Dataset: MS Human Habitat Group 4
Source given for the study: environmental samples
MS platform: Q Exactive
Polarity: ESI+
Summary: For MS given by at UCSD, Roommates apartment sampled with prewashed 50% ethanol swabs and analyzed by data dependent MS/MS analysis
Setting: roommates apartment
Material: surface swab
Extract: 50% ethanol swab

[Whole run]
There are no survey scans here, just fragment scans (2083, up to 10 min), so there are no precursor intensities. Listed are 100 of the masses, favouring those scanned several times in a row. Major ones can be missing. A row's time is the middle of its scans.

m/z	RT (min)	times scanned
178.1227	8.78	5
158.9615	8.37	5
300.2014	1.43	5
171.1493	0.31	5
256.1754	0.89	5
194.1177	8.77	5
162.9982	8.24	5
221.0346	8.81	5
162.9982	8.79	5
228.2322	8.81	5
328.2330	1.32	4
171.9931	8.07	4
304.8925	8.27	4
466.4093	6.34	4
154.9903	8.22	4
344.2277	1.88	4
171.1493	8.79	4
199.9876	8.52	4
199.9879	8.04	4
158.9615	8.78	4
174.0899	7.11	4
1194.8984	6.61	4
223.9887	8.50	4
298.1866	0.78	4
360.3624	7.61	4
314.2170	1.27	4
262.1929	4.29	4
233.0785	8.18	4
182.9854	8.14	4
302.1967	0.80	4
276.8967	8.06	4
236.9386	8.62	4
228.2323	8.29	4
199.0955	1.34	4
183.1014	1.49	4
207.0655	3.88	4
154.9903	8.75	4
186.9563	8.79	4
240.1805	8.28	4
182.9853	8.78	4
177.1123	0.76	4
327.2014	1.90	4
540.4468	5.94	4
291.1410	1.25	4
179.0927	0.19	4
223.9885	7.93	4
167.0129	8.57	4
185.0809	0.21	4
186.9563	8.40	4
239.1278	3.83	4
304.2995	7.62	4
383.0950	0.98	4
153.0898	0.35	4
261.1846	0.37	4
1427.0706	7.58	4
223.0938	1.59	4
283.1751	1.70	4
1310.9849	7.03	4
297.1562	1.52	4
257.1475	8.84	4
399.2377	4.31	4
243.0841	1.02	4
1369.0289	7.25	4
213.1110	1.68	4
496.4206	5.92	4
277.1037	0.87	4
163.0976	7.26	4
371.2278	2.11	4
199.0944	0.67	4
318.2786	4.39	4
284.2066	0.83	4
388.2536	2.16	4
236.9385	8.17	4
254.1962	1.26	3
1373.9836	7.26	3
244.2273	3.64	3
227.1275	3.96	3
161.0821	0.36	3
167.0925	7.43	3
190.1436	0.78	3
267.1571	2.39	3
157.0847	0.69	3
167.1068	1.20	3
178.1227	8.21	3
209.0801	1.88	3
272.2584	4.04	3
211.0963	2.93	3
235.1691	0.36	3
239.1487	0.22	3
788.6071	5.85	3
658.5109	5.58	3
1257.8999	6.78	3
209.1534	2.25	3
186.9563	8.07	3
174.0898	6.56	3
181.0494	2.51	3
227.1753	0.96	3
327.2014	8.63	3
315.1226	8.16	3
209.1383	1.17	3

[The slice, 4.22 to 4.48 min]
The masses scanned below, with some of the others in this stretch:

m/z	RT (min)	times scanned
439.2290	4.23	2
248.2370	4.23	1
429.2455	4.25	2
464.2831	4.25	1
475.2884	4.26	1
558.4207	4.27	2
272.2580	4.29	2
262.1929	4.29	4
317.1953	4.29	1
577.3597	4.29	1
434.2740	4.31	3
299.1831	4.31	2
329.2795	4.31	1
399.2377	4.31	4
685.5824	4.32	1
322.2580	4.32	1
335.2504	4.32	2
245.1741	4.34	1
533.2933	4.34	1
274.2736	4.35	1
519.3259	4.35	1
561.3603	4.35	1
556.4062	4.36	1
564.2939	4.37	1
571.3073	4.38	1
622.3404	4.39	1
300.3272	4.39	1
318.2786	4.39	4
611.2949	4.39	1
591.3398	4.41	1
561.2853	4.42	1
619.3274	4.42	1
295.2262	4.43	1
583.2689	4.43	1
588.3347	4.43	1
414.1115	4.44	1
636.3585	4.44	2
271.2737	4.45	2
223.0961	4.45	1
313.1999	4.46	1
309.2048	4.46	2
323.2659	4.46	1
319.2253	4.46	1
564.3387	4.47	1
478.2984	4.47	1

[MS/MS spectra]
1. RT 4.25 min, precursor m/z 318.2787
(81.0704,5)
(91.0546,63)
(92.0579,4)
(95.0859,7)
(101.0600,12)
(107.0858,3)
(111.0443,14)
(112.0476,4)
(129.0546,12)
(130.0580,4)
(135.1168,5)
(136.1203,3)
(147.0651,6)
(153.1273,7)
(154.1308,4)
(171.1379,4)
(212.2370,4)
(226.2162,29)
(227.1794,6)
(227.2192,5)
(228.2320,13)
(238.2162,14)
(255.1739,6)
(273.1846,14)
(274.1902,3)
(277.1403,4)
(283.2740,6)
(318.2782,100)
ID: Ion C21H36NO+, likely [M]+ of C21H36NO; structure open. (p = 0.86).
Candidates for C21H36NO [M]+, with the chance of each:
0.21 CC(=O)CCCCCCCCCC[N+](C)(C)Cc1ccccc1 (in silico)
0.79 something else
Fragment ions:
318.2782 precursor
238.2162 C15H28NO+ loss of C6H8
228.2320 C14H30NO+ loss of C7H6
226.2162 C14H28NO+ loss of C7H8
212.2370 C14H30N+
153.1273 C10H17O+
135.1168 C10H15+
107.0858 C8H11+
95.0859 C7H11+
91.0546 C7H7+
81.0704 C6H9+

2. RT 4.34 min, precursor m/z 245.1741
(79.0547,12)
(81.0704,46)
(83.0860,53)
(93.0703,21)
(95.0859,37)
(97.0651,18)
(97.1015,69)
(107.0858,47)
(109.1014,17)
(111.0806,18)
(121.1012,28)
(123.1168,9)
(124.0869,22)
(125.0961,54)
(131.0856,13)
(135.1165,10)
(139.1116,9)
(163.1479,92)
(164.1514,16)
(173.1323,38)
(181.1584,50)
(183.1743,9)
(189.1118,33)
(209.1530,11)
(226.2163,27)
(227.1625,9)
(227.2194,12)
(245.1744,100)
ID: [M+H]+ of C13H24O4. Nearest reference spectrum Brassylic acid, O=C(O)CCCCCCCCCCCC(=O)O; the fit is partial, so an isomer is as likely. Branching and double-bond position are not determined by this spectrum. Class: Fatty Acyls.
Fragment ions:
245.1744 precursor
209.1530 C13H21O2+ loss of 2 H2O
181.1584 C12H21O+ loss of CH2O2 + H2O
173.1323 C13H17+
163.1479 C12H19+
139.1116 C9H15O+
135.1165 C10H15+
131.0856 C10H11+
125.0961 C8H13O+
123.1168 C9H15+
121.1012 C9H13+
111.0806 C7H11O+
109.1014 C8H13+
107.0858 C8H11+
97.1015 C7H13+
97.0651 C6H9O+
95.0859 C7H11+
93.0703 C7H9+
83.0860 C6H11+
81.0704 C6H9+
79.0547 C6H7+

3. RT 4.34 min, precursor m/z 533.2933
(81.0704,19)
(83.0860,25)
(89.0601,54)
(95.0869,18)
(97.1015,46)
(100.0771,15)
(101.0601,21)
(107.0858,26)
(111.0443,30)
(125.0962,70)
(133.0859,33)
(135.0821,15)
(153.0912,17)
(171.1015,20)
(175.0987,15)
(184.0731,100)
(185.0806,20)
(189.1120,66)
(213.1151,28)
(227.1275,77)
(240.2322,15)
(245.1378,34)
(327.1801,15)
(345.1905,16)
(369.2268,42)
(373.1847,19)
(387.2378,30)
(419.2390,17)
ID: Losses from the precursor: C6H10O4 to 387.2378. Low-mass fragments fit 125.0962 C8H13O+, 111.0443 C6H7O2+, 107.0858 C8H11+, 101.0601 C5H9O2+, 97.1015 C7H13+, 89.0601 C4H9O2+, 83.0860 C6H11+, 81.0704 C6H9+. No confident formula. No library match.

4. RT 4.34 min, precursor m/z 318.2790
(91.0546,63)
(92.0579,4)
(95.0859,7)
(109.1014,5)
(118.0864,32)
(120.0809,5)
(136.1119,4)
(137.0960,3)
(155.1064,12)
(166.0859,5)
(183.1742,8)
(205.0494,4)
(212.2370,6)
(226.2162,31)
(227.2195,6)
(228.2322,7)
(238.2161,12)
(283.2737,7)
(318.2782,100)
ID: The ion is C21H36NO+. (p = 0.98).
Fragment ions:
318.2782 precursor
238.2161 C15H28NO+ loss of C6H8
228.2322 C14H30NO+ loss of C7H6
226.2162 C14H28NO+ loss of C7H8
212.2370 C14H30N+
183.1742 C12H23O+
137.0960 C9H13O+
136.1119 C9H14N+
120.0809 C8H10N+
109.1014 C8H13+
95.0859 C7H11+
91.0546 C7H7+

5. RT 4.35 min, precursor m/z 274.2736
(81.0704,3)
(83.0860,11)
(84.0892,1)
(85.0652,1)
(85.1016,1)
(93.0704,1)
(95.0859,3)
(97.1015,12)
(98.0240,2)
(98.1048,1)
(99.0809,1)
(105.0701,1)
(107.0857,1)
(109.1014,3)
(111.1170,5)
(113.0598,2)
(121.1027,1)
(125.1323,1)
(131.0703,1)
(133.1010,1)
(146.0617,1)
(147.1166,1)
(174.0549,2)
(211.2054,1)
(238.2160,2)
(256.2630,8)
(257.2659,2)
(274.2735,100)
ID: The ion is C16H36NO2+. (p = 0.91).
Fragment ions:
274.2735 precursor
256.2630 C16H34NO+ loss of H2O
211.2054 C14H27O+
125.1323 C9H17+
111.1170 C8H15+
109.1014 C8H13+
107.0857 C8H11+
99.0809 C6H11O+
97.1015 C7H13+
95.0859 C7H11+
93.0704 C7H9+
85.1016 C6H13+
85.0652 C5H9O+
83.0860 C6H11+
81.0704 C6H9+

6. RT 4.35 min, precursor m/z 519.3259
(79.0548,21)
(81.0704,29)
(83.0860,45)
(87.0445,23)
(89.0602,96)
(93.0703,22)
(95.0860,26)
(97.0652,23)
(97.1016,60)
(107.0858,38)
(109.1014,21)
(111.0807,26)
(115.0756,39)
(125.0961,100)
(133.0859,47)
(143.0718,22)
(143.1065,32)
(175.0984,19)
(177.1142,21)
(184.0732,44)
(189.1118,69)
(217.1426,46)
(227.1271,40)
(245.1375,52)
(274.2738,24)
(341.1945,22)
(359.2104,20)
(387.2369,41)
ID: Low-mass fragments fit 125.0961 C8H13O+, 115.0756 C6H11O2+, 111.0807 C7H11O+, 109.1014 C8H13+, 107.0858 C8H11+, 97.1016 C7H13+, 97.0652 C6H9O+, 95.0860 C7H11+, 93.0703 C7H9+, 89.0602 C4H9O2+, 87.0445 C4H7O2+, 83.0860 C6H11+, 81.0704 C6H9+, 79.0548 C6H7+. Candidate ion formulas, none certain: C25H47N2O9+, score 0.48. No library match.

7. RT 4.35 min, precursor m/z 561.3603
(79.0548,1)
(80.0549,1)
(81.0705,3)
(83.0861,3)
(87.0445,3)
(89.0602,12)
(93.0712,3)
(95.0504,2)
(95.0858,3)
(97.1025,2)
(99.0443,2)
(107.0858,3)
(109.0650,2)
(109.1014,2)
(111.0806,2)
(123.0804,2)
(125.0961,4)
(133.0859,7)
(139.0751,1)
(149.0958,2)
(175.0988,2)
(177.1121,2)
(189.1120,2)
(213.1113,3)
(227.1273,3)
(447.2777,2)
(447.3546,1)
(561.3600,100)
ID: Ion C27H54NaO10+, likely [M+Na]+ of C27H54O10; structure open. This ion alone may not settle the call. (p = 0.85).
Fragment ions:
561.3600 precursor
227.1273 C12H19O4+
213.1113 C11H17O4+
189.1120 C9H17O4+
177.1121 C8H17O4+
149.0958 C10H13O+
139.0751 C8H11O2+
125.0961 C8H13O+
123.0804 C8H11O+
111.0806 C7H11O+
109.1014 C8H13+
109.0650 C7H9O+
107.0858 C8H11+
99.0443 C5H7O2+
95.0858 C7H11+
89.0602 C4H9O2+
87.0445 C4H7O2+
83.0861 C6H11+
81.0705 C6H9+
79.0548 C6H7+

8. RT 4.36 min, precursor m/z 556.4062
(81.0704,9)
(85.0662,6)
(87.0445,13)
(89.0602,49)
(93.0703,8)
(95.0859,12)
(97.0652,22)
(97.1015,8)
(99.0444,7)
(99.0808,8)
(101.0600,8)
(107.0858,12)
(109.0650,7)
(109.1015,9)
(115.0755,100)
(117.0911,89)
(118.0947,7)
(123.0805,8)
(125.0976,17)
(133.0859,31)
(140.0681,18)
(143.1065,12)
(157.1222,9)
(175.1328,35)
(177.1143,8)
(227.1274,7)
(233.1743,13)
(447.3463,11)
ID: Elutes with scan 7, and together they fit one molecule, C27H54O10, as [M+Na]+ there and [M+NH4]+ here. That would make the ion C27H58NO10+.
Fragment ions:
233.1743 C12H25O4+
227.1274 C12H19O4+
175.1328 C9H19O3+
157.1222 C9H17O2+
143.1065 C8H15O2+
123.0805 C8H11O+
117.0911 C6H13O2+
115.0755 C6H11O2+
109.1015 C8H13+
109.0650 C7H9O+
107.0858 C8H11+
101.0600 C5H9O2+
99.0808 C6H11O+
99.0444 C5H7O2+
97.1015 C7H13+
97.0652 C6H9O+
95.0859 C7H11+
93.0703 C7H9+
89.0602 C4H9O2+
87.0445 C4H7O2+
81.0704 C6H9+

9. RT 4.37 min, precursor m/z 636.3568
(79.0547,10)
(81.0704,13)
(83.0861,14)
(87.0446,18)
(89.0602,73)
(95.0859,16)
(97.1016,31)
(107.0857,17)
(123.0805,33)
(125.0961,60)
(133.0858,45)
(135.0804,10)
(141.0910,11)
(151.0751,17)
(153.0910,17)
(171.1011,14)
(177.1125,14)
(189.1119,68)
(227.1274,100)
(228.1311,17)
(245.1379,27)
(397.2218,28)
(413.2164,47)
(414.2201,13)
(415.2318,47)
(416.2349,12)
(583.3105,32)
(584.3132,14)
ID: Ion C30H54NO13+, likely [M+NH4]+ of C30H50O13; structure open. (p = 0.95).
Fragment ions:
583.3105 C30H47O11+ loss of 2 H2O + NH3
415.2318 C21H35O8+
413.2164 C21H33O8+
397.2218 C21H33O7+
245.1379 C12H21O5+
227.1274 C12H19O4+
189.1119 C9H17O4+
177.1125 C8H17O4+
171.1011 C9H15O3+
153.0910 C9H13O2+
151.0751 C9H11O2+
141.0910 C8H13O2+
135.0804 C9H11O+
125.0961 C8H13O+
123.0805 C8H11O+
107.0857 C8H11+
97.1016 C7H13+
95.0859 C7H11+
89.0602 C4H9O2+
87.0446 C4H7O2+
83.0861 C6H11+
81.0704 C6H9+
79.0547 C6H7+

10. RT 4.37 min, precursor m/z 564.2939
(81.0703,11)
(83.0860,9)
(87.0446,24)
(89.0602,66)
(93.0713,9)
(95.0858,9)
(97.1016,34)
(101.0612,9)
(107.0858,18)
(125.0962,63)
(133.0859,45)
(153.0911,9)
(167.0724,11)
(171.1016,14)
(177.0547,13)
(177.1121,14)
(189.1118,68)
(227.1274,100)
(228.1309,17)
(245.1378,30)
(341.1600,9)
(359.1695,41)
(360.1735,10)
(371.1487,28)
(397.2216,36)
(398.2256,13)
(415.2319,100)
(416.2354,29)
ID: Low-mass fragments fit 171.1016 C9H15O3+, 125.0962 C8H13O+, 107.0858 C8H11+, 97.1016 C7H13+, 95.0858 C7H11+, 89.0602 C4H9O2+, 87.0446 C4H7O2+, 83.0860 C6H11+, 81.0703 C6H9+. No confident formula. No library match.

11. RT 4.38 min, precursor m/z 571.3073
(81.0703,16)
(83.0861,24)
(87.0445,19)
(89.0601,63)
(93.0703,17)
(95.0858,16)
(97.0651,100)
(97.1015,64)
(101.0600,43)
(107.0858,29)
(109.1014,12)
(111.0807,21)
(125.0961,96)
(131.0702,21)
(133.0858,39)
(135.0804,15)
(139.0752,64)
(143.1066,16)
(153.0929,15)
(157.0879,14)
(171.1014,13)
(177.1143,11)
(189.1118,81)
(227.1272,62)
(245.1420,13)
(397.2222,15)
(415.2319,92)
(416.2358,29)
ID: Ion C29H47O11+, likely [M+H]+ of C29H46O11; structure open. (p = 0.75).
Fragment ions:
415.2319 C21H35O8+
397.2222 C21H33O7+
227.1272 C12H19O4+
189.1118 C9H17O4+
171.1014 C9H15O3+
143.1066 C8H15O2+
139.0752 C8H11O2+
135.0804 C9H11O+
131.0702 C6H11O3+
125.0961 C8H13O+
111.0807 C7H11O+
109.1014 C8H13+
107.0858 C8H11+
101.0600 C5H9O2+
97.1015 C7H13+
97.0651 C6H9O+
95.0858 C7H11+
93.0703 C7H9+
89.0601 C4H9O2+
87.0445 C4H7O2+
83.0861 C6H11+
81.0703 C6H9+

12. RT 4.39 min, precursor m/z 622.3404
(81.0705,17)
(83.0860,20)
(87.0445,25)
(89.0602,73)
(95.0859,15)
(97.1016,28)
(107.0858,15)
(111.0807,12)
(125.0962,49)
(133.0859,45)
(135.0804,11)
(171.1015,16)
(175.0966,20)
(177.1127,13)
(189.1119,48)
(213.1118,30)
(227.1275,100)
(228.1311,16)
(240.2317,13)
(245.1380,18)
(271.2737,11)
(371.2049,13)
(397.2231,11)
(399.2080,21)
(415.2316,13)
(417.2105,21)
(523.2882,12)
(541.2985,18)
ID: Low-mass fragments fit 135.0804 C9H11O+, 125.0962 C8H13O+, 111.0807 C7H11O+, 107.0858 C8H11+, 97.1016 C7H13+, 95.0859 C7H11+, 89.0602 C4H9O2+, 87.0445 C4H7O2+, 83.0860 C6H11+, 81.0705 C6H9+. Candidate ion formulas, none certain: C29H52NO13+, score 0.10. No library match.

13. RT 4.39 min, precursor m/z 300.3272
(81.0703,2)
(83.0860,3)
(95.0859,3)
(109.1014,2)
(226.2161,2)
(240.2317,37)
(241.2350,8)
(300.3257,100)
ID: Low-mass fragments fit 95.0859 C7H11+, 83.0860 C6H11+. No confident formula. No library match.

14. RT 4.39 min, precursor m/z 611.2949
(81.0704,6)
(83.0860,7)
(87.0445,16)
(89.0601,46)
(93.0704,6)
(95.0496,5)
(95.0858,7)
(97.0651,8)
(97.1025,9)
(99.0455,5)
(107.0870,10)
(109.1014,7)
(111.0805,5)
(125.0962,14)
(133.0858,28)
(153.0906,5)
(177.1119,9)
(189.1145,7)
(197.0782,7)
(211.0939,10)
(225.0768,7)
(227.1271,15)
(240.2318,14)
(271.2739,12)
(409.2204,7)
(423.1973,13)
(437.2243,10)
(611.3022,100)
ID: Low-mass fragments fit 125.0962 C8H13O+, 111.0805 C7H11O+, 109.1014 C8H13+, 97.0651 C6H9O+, 95.0858 C7H11+, 95.0496 C6H7O+, 93.0704 C7H9+, 89.0601 C4H9O2+, 87.0445 C4H7O2+, 83.0860 C6H11+, 81.0704 C6H9+. No confident formula. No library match.

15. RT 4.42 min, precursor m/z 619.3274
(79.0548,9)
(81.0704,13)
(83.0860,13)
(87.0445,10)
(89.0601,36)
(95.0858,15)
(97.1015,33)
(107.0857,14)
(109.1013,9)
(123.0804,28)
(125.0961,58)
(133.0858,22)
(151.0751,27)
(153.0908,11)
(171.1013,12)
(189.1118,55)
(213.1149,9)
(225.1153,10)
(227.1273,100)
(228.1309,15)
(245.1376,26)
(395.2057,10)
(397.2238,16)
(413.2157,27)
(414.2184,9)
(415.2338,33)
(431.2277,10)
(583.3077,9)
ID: Low-mass fragments fit 125.0961 C8H13O+, 123.0804 C8H11O+, 109.1013 C8H13+, 107.0857 C8H11+, 97.1015 C7H13+, 95.0858 C7H11+, 89.0601 C4H9O2+, 87.0445 C4H7O2+, 83.0860 C6H11+, 81.0704 C6H9+, 79.0548 C6H7+. Candidate ion formulas, none certain: C37H47O8+, score 0.29. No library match.

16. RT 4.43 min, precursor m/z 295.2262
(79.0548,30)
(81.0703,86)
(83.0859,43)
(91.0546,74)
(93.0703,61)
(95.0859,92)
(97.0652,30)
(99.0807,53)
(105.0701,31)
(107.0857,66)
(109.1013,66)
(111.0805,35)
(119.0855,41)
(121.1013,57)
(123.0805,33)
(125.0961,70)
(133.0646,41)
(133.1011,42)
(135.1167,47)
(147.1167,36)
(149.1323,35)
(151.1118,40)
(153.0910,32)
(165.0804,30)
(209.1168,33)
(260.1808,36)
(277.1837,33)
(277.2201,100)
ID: Ion C18H31O3+, likely [M+H]+ of C18H30O3; structure open. (p = 0.85).
Fragment ions:
209.1168 C12H17O3+ loss of C6H14
153.0910 C9H13O2+
151.1118 C10H15O+
149.1323 C11H17+
147.1167 C11H15+
135.1167 C10H15+
133.0646 C9H9O+
125.0961 C8H13O+
123.0805 C8H11O+
121.1013 C9H13+
119.0855 C9H11+
111.0805 C7H11O+
109.1013 C8H13+
107.0857 C8H11+
105.0701 C8H9+
99.0807 C6H11O+
97.0652 C6H9O+
95.0859 C7H11+
93.0703 C7H9+
91.0546 C7H7+
83.0859 C6H11+
81.0703 C6H9+
79.0548 C6H7+

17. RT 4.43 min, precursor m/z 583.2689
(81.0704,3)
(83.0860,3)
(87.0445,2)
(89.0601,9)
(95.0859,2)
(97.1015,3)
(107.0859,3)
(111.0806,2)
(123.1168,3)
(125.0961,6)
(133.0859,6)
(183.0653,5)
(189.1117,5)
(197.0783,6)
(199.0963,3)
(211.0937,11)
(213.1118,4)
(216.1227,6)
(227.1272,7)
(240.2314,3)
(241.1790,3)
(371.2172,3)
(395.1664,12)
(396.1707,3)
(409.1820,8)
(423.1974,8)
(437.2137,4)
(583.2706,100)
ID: Ion formula probably C27H44NaO12+. (p = 0.56).
Fragment ions:
583.2706 precursor
437.2137 C21H34NaO8+
423.1974 C20H32NaO8+
409.1820 C19H30NaO8+
395.1664 C18H28NaO8+
241.1790 C14H25O3+
227.1272 C12H19O4+
213.1118 C11H17O4+
211.0937 C9H16NaO4+
199.0963 C10H15O4+
197.0783 C8H14NaO4+
189.1117 C9H17O4+
183.0653 C9H11O4+
125.0961 C8H13O+
123.1168 C9H15+
111.0806 C7H11O+
107.0859 C8H11+
97.1015 C7H13+
95.0859 C7H11+
89.0601 C4H9O2+
87.0445 C4H7O2+
83.0860 C6H11+
81.0704 C6H9+

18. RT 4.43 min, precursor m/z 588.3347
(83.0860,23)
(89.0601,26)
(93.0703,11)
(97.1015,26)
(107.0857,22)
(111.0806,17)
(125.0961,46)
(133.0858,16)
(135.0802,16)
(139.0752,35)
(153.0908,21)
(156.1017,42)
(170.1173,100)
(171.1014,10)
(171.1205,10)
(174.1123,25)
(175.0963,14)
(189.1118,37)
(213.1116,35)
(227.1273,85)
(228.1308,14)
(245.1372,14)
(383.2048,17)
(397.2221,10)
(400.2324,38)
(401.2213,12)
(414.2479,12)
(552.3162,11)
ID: Appears at about the same time as scan 11, and the two masses fit one molecule, C29H46O11, as [M+H]+ there and [M+NH4]+ here. That would make the ion C29H50NO11+.
Fragment ions:
552.3162 C29H46NO9+ loss of 2 H2O
414.2479 C21H36NO7+
400.2324 C20H34NO7+
397.2221 C21H33O7+
383.2048 C20H31O7+
245.1372 C12H21O5+
227.1273 C12H19O4+
213.1116 C11H17O4+
189.1118 C9H17O4+
175.0963 C8H15O4+
174.1123 C8H16NO3+
171.1014 C9H15O3+
170.1173 C9H16NO2+
156.1017 C8H14NO2+
153.0908 C9H13O2+
139.0752 C8H11O2+
135.0802 C9H11O+
125.0961 C8H13O+
111.0806 C7H11O+
107.0857 C8H11+
97.1015 C7H13+
93.0703 C7H9+
89.0601 C4H9O2+
83.0860 C6H11+

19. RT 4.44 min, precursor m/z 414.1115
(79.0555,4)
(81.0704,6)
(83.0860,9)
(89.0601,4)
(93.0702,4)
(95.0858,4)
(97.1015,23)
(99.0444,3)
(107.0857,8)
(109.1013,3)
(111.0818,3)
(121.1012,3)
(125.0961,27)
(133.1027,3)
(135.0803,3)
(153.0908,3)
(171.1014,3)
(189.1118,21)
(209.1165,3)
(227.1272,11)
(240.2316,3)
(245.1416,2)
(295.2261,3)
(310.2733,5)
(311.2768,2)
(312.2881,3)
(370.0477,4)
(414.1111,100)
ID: Candidate ion formulas, none certain: C20H20N3O5S+, score 0.61. The first would be C20H19N3O5S as [M+H]+. If C20H20N3O5S+: peaks explained: 370.0477 C17H12N3O5S+, 153.0908 C9H13O2+, 135.0803 C9H11O+, 125.0961 C8H13O+, 121.1012 C9H13+, 109.1013 C8H13+, 107.0857 C8H11+, 99.0444 C5H7O2+, 97.1015 C7H13+, 95.0858 C7H11+, 93.0702 C7H9+, 83.0860 C6H11+, 81.0704 C6H9+. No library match.

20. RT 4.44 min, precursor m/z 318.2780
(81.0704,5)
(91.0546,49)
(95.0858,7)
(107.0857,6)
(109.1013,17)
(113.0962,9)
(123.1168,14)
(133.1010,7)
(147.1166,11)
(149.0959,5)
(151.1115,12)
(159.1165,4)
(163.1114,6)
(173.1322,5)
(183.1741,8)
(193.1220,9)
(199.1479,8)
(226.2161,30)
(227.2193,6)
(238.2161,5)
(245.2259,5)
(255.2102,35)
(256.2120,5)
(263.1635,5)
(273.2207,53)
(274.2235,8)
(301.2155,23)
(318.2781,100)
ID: Ion C21H36NO+, likely [M]+ of C21H36NO; structure open. (p = 0.78).
Fragment ions:
318.2781 precursor
273.2207 C19H29O+ loss of C2H7N
255.2102 C19H27+
245.2259 C18H29+ loss of C3H7NO
238.2161 C15H28NO+ loss of C6H8
226.2161 C14H28NO+ loss of C7H8
183.1741 C12H23O+
173.1322 C13H17+
163.1114 C11H15O+
159.1165 C12H15+
151.1115 C10H15O+
149.0959 C10H13O+
147.1166 C11H15+
123.1168 C9H15+
113.0962 C7H13O+
109.1013 C8H13+
107.0857 C8H11+
95.0858 C7H11+
91.0546 C7H7+
81.0704 C6H9+

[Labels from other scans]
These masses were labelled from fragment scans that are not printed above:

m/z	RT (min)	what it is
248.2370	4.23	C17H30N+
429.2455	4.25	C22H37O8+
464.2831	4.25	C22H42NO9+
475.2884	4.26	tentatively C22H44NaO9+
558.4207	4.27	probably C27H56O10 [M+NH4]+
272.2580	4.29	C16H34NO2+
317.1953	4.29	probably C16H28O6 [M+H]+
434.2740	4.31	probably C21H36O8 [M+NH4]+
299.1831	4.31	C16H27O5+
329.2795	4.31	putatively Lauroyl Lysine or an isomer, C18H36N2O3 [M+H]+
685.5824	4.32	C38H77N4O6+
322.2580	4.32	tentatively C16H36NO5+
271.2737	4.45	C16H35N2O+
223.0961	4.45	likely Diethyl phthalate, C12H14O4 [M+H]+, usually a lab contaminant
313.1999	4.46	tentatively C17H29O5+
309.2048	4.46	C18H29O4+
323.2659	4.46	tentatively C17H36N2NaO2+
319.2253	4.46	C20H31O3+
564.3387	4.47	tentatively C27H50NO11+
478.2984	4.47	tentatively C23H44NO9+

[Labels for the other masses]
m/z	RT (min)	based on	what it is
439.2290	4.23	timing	probably [M+Na]+ of the molecule that gives 434.2740 (C21H36O8)
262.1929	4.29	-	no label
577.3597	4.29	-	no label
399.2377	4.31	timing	probably [M+H-H2O]+ of the molecule that gives 434.2740 (C21H36O8)
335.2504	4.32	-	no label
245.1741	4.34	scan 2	tentatively Brassylic acid or an isomer, C13H24O4 [M+H]+, usually a lab contaminant
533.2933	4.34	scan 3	no label
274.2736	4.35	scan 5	C16H36NO2+
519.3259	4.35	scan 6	no label
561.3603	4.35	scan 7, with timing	probably [M+Na]+ of the molecule that gives 556.4062 (C27H54O10)
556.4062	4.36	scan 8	probably C27H54O10 [M+NH4]+
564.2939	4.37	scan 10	no label
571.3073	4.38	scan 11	probably C29H46O11 [M+H]+
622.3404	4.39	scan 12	no label
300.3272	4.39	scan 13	no label
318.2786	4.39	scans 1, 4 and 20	probably C21H36NO [M]+
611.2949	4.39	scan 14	no label
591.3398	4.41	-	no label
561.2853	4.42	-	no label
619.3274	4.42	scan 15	no label
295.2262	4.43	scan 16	probably C18H30O3 [M+H]+
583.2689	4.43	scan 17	tentatively C27H44NaO12+
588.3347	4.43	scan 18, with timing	probably [M+NH4]+ of the molecule that gives 571.3073 (C29H46O11)
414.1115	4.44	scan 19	no label
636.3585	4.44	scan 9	probably C30H50O13 [M+NH4]+

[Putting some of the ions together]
- At 4.31 min, 3 masses probably come from one molecule, C21H36O8: 434.2740 [M+NH4]+, 439.2290 [M+Na]+ and 399.2377 [M+H-H2O]+.
- At 4.36 min, 2 masses probably come from one molecule, C27H54O10: 556.4062 [M+NH4]+ and 561.3603 [M+Na]+.
- At 4.38 min, 2 masses probably come from one molecule, C29H46O11: 571.3073 [M+H]+ and 588.3347 [M+NH4]+.